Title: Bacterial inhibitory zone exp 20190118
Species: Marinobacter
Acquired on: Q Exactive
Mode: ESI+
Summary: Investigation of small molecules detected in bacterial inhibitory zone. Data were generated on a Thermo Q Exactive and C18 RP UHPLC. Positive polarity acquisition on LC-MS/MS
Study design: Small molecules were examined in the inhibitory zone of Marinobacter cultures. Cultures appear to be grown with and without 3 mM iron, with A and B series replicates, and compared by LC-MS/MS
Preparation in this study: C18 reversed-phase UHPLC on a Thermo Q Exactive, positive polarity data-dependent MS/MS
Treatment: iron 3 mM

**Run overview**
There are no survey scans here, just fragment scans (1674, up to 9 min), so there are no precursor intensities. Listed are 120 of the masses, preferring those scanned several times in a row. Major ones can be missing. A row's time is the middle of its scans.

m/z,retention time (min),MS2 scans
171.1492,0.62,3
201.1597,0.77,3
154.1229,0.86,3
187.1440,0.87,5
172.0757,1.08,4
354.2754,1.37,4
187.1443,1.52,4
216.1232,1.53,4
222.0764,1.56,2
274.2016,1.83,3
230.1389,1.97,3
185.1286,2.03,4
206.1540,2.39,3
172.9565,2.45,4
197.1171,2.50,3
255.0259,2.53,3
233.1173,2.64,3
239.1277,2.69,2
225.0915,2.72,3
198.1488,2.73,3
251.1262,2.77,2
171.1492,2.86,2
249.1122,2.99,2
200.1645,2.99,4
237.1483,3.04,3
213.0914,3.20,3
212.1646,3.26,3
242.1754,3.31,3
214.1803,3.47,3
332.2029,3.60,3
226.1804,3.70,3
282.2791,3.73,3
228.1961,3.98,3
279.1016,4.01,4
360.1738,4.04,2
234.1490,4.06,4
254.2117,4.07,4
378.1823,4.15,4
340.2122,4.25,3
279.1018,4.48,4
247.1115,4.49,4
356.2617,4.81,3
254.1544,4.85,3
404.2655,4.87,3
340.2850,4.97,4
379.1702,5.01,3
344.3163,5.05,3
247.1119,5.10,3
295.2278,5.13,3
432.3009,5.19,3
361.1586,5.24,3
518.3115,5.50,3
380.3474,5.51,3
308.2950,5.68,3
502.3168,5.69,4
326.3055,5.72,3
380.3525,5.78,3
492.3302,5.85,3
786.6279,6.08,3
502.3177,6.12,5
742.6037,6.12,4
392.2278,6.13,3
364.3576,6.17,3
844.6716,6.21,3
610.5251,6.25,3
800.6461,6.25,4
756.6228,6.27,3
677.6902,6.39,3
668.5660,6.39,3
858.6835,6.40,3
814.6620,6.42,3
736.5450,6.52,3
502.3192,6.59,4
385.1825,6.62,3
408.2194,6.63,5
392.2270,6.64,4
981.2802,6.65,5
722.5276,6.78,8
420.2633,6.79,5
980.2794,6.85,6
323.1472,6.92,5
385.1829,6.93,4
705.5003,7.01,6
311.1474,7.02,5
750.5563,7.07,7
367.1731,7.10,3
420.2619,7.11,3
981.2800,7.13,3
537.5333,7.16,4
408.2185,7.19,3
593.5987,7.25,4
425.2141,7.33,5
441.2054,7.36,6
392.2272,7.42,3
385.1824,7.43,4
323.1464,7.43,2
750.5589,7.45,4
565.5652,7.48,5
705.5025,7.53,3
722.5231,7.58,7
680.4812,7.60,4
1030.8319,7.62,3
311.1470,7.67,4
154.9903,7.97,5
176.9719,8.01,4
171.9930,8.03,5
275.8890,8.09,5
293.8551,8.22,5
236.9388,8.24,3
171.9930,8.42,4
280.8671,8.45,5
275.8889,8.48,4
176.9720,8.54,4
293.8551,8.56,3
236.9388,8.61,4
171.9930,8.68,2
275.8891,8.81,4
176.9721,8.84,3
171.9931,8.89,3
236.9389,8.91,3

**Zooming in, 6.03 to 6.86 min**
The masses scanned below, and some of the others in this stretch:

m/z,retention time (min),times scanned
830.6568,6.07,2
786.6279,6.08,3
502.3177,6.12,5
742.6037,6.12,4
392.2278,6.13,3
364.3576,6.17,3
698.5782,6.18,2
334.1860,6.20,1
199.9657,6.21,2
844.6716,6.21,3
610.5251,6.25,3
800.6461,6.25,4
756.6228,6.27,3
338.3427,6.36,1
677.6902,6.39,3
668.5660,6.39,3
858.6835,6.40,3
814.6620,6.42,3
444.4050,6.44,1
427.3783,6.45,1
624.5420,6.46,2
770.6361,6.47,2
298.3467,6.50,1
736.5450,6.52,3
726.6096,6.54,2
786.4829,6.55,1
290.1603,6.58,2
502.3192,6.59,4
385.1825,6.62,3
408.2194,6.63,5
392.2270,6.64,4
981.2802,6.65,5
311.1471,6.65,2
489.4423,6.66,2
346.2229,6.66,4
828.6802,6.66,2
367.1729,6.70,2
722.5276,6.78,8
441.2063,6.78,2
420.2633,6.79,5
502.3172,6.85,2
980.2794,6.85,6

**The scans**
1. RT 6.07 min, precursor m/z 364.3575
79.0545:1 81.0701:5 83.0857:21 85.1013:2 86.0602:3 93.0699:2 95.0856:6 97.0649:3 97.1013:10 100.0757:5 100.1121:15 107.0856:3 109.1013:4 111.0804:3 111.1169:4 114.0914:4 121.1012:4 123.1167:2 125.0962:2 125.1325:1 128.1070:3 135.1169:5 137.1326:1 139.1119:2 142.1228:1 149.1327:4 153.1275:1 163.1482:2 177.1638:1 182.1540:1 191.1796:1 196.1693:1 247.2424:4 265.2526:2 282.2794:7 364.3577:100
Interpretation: Fragment formulas: 100.1121 C6H14N+, 83.0857 C6H11+. The ion is C24H46NO+. Confidence 0.97.

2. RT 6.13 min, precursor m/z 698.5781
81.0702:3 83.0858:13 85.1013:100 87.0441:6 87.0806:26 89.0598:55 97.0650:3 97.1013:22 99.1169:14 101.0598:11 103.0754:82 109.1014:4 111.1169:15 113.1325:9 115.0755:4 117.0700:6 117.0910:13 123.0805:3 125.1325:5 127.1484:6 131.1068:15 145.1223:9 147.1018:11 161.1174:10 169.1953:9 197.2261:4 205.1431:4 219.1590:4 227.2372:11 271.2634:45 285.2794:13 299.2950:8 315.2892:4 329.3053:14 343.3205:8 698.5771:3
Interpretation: Fragment formulas: 271.2634 C17H35O2+, 111.1169 C8H15+, 103.0754 C5H11O2+, 97.1013 C7H13+, 87.0806 C5H11O+, 85.1013 C6H13+. Tentative composition C37H80NO10+. Confidence 0.67.
Candidates for C37H76O10 [M+NH4]+, with the chance of each:
  CCCCCCCCCCCCOCC(C)OCC(C)OCC(C)OCC(C)OCC(C)OCC(C)OCC(C)OCCOCCO (in silico): 6%
  CCCCCCCCCCCCCOCC(C)OCC(C)OCC(C)OCC(C)OCC(C)OCC(C)OCCOCCOCCO: 5%
  CCCCCCCCCCCCCCOCC(C)OCC(C)OCC(C)OCC(C)OCC(C)OCCOCCOCCOCCO: 5%
  other: 84%

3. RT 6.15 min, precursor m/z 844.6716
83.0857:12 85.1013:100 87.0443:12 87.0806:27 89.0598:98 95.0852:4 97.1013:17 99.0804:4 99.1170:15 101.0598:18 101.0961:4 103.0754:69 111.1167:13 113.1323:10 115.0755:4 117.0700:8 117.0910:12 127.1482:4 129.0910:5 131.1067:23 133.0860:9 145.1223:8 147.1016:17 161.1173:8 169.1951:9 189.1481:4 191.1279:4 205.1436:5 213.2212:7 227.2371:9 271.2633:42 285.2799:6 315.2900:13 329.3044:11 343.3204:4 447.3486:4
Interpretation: Fragment formulas: 271.2633 C17H35O2+, 103.0754 C5H11O2+, 87.0806 C5H11O+, 85.1013 C6H13+. Ion C44H94NO13+, likely [M+NH4]+ of C44H90O13; structure open. Confidence 0.98.

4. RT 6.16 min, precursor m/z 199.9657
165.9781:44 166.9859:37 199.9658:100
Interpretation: Ion C7H6NS3+, likely [M+H]+ of C7H5NS3; structure open. Confidence 0.95.
Candidates for C7H5NS3 [M+H]+, with the chance of each:
  2-(disulfanyl)-1,3-benzothiazole, SSc1nc2ccccc2s1: 31%
  other: 69%

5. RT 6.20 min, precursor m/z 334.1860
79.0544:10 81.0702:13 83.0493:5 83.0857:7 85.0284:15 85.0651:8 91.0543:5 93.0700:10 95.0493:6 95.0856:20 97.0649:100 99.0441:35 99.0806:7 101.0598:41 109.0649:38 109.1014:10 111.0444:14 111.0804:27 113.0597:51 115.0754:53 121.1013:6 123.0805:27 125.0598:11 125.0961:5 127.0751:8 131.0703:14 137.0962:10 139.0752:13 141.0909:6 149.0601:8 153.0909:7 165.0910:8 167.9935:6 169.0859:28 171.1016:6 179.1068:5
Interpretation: Fragments: 115.0754 C6H11O2+, 113.0597 C6H9O2+, 109.0649 C7H9O+, 101.0598 C5H9O2+, 99.0441 C5H7O2+, 97.0649 C6H9O+. Ion C15H28NO7+, likely [M+NH4]+ of C15H24O7; structure open. Confidence 0.93.

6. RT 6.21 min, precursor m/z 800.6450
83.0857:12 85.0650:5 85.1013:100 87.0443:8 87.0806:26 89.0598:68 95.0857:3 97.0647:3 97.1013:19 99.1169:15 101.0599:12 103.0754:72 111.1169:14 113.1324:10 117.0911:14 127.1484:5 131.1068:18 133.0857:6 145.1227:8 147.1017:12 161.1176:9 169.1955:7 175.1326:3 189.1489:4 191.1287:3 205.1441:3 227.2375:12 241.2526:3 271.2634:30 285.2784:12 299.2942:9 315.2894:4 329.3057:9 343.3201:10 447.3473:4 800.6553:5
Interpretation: Assigned ions: 271.2634 C17H35O2+, 131.1068 C7H15O2+, 103.0754 C5H11O2+, 97.1013 C7H13+, 87.0806 C5H11O+, 85.1013 C6H13+. Ion C42H90NO12+, likely [M+NH4]+ of C42H86O12; structure open. Confidence 0.98.

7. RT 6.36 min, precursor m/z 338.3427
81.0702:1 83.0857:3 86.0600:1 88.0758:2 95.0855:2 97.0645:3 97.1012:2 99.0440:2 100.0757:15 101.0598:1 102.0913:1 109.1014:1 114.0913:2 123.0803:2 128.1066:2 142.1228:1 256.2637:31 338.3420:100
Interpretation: Fragment formulas: 256.2637 C16H34NO+, 100.0757 C5H10NO+. Ion C22H44NO+, likely [M+H]+ of C22H43NO; structure open. Confidence 0.83.

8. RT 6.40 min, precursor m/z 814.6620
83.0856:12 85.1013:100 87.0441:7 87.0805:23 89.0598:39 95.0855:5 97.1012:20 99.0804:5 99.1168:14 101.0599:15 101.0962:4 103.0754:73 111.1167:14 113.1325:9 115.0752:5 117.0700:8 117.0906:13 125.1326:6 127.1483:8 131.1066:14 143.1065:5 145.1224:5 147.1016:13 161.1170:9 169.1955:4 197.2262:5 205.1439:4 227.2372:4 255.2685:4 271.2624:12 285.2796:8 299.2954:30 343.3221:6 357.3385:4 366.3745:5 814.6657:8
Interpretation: Fragment formulas: 103.0754 C5H11O2+, 85.1013 C6H13+. Ion C43H92NO12+, likely [M+NH4]+ of C43H88O12; structure open. Confidence 0.97.

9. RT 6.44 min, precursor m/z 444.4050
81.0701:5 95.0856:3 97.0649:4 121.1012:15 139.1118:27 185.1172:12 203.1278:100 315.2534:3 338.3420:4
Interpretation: Fragment formulas: 338.3420 C22H44NO+, 203.1278 C10H19O4+, 185.1172 C10H17O3+, 139.1118 C9H15O+, 121.1012 C9H13+, 81.0701 C6H9+. Ion C26H54NO4+, likely [M+NH4]+ of C26H50O4; structure open. Confidence 0.97. Likely class: Fatty Acyls.
Candidates for C26H50O4 [M+NH4]+, with the chance of each:
  Dioctyl sebacate, CCCCCCCCOC(=O)CCCCCCCCC(=O)OCCCCCCCC: 27%
  dioctan-3-yl decanedioate, CCCCCC(CC)OC(=O)CCCCCCCCC(=O)OC(CC)CCCCC: 6%
  10-O-octan-3-yl 1-O-octyl decanedioate, CCCCCCCCOC(=O)CCCCCCCCC(=O)OC(CC)CCCCC: 5%
  bis (2ethylhexyl) sebacate, CCCCC(CC)COC(=O)CCCCCCCCC(=O)OCC(CC)CCCC: 5%
  dioctan-2-yl decanedioate, CCCCCCC(C)OC(=O)CCCCCCCCC(=O)OC(C)CCCCCC: 4%
  other: 53%

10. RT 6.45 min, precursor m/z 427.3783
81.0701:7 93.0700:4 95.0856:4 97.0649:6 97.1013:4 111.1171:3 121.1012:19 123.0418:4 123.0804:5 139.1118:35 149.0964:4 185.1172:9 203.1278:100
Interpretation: Comes out with scan 9, and together they fit one molecule, C26H50O4, as [M+NH4]+ there and [M+H]+ here. That would make the ion C26H51O4+.
Candidates for C26H50O4 [M+H]+, with the chance of each:
  bis (2ethylhexyl) sebacate, CCCCC(CC)COC(=O)CCCCCCCCC(=O)OCC(CC)CCCC: 23%
  Dioctyl sebacate, CCCCCCCCOC(=O)CCCCCCCCC(=O)OCCCCCCCC: 9%
  10-O-(2-ethylhexyl) 1-O-octyl decanedioate, CCCCCCCCOC(=O)CCCCCCCCC(=O)OCC(CC)CCCC: 5%
  bis(6-methylheptyl) decanedioate, CC(C)CCCCCOC(=O)CCCCCCCCC(=O)OCCCCCC(C)C: 4%
  other: 59%

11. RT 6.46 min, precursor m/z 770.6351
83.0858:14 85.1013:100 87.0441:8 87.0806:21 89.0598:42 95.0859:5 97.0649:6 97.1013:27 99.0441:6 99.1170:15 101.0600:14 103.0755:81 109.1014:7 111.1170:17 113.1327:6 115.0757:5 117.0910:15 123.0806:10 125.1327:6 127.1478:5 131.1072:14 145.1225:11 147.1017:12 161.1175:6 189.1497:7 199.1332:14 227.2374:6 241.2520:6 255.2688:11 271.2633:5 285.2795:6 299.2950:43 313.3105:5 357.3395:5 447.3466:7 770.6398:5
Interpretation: Peaks explained: 103.0755 C5H11O2+, 85.1013 C6H13+. Ion C41H88NO11+, likely [M+NH4]+ of C41H84O11; structure open. Confidence 0.93.

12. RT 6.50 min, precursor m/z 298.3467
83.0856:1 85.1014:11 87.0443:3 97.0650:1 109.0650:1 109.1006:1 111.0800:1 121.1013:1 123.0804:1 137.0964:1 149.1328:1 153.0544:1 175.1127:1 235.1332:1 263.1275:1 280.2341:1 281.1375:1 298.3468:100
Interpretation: Peaks explained: 85.1014 C6H13+, 83.0856 C6H11+. The ion is C20H44N+. Confidence 0.93.

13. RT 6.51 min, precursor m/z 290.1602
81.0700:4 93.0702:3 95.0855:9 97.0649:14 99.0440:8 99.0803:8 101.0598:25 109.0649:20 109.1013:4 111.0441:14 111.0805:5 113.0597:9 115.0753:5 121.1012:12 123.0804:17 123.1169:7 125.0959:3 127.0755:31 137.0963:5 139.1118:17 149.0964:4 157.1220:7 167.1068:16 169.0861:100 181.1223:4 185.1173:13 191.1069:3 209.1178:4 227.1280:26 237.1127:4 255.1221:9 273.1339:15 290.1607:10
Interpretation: Assigned ions: 227.1280 C12H19O4+, 169.0861 C9H13O3+, 127.0755 C7H11O2+, 101.0598 C5H9O2+. The ion is C13H24NO6+. Confidence 0.95.

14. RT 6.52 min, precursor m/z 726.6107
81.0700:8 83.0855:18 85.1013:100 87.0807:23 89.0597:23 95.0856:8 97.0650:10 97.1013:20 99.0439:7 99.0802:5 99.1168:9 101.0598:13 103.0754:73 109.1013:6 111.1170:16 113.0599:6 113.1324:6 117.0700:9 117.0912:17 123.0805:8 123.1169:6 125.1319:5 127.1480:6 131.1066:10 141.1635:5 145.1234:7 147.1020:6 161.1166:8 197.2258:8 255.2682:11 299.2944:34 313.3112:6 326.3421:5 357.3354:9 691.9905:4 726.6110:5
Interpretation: Ion C39H84NO10+, likely [M+NH4]+ of C39H80O10; structure open. Confidence 0.98.
Candidates for C39H80O10 [M+NH4]+, with the chance of each:
  CCCCCCCCCCCCCCOCC(C)OCC(C)OCC(C)OCC(C)OCC(C)OCC(C)OCC(C)OCCOCCO (in silico): 5%
  CCCCCCCCCCCCCCCOCC(C)OCC(C)OCC(C)OCC(C)OCC(C)OCC(C)OCCOCCOCCO: 5%
  other: 90%

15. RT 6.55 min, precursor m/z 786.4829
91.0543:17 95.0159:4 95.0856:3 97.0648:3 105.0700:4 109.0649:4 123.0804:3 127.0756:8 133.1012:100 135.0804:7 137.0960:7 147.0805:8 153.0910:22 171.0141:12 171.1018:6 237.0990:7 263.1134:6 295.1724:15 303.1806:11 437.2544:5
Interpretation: Small ions: 133.1012 C10H13+, 127.0756 C7H11O2+, 91.0543 C7H7+.

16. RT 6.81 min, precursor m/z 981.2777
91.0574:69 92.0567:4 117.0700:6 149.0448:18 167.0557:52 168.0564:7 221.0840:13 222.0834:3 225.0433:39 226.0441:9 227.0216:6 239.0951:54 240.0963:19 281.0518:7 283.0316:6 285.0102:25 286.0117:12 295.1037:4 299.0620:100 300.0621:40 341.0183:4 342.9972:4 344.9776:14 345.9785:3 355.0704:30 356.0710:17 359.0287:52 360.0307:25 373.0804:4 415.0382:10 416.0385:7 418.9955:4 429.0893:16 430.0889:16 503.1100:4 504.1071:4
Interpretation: Reads as siloxane background ion. Confidence 0.95.

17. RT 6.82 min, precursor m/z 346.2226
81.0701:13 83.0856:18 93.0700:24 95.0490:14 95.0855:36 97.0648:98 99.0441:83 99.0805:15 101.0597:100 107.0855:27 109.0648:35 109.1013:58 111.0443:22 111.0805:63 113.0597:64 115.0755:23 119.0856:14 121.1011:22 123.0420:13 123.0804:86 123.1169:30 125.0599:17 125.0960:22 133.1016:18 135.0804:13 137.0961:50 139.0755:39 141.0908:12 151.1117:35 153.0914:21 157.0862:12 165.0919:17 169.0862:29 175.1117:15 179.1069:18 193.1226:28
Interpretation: Assigned product ions: 101.0597 C5H9O2+, 99.0441 C5H7O2+, 97.0648 C6H9O+. Ion C17H32NO6+, likely [M+NH4]+ of C17H28O6; structure open. Confidence 0.86.

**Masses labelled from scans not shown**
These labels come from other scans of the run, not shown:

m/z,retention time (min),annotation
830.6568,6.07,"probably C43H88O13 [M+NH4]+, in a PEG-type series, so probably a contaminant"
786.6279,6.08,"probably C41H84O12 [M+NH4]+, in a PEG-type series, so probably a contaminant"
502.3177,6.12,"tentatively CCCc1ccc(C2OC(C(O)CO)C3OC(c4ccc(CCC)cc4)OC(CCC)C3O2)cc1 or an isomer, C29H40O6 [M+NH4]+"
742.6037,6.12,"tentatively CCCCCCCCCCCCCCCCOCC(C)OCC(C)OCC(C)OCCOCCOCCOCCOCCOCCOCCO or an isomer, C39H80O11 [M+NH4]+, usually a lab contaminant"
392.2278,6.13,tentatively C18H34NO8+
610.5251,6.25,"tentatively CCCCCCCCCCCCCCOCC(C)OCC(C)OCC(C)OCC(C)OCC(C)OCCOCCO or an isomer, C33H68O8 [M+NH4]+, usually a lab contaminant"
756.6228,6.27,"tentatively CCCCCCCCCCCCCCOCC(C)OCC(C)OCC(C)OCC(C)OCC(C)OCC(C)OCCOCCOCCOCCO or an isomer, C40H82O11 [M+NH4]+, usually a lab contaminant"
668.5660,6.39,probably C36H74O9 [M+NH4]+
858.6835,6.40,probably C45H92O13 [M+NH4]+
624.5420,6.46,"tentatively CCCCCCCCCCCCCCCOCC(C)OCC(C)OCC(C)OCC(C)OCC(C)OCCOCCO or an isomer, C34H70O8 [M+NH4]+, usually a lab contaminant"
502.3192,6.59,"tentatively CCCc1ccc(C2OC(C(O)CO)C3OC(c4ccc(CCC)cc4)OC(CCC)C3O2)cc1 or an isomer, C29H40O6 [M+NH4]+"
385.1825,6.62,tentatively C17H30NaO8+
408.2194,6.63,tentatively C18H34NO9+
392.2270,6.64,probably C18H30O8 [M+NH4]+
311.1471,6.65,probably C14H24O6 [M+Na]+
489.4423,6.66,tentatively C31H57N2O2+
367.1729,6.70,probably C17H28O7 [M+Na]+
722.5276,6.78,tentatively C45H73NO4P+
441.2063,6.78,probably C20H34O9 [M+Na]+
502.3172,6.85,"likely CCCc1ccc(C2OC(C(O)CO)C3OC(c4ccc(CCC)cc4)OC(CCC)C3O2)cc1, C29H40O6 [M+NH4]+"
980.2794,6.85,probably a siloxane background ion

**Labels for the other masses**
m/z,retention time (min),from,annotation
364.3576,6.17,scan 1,C24H46NO+
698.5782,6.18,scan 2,"tentatively C37H80NO10+, in a PEG-type series, so probably a contaminant"
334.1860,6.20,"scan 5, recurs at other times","probably C15H24O7 [M+NH4]+ (perhaps background, or a peak's tail)"
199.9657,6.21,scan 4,probably C7H5NS3 [M+H]+
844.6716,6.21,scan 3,probably C44H90O13 [M+NH4]+
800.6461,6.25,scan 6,probably C42H86O12 [M+NH4]+
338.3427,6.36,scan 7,probably C22H43NO [M+H]+
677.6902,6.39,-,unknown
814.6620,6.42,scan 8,probably C43H88O12 [M+NH4]+
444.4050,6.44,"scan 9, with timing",probably [M+NH4]+ of the molecule that gives 427.3783 (C26H50O4)
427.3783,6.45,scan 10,probably C26H50O4 [M+H]+
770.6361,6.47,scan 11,probably C41H84O11 [M+NH4]+
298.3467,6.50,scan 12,C20H44N+
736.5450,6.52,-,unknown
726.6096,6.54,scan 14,probably C39H80O10 [M+NH4]+
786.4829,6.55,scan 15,unknown
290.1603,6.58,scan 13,C13H24NO6+
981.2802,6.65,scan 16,probably a siloxane background ion
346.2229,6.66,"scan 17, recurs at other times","probably C17H28O6 [M+NH4]+ (perhaps background, or a peak's tail)"
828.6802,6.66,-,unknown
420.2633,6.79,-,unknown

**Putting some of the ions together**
- At 6.45 min, 2 masses probably come from one molecule, C26H50O4: 427.3783 [M+H]+ and 444.4050 [M+NH4]+.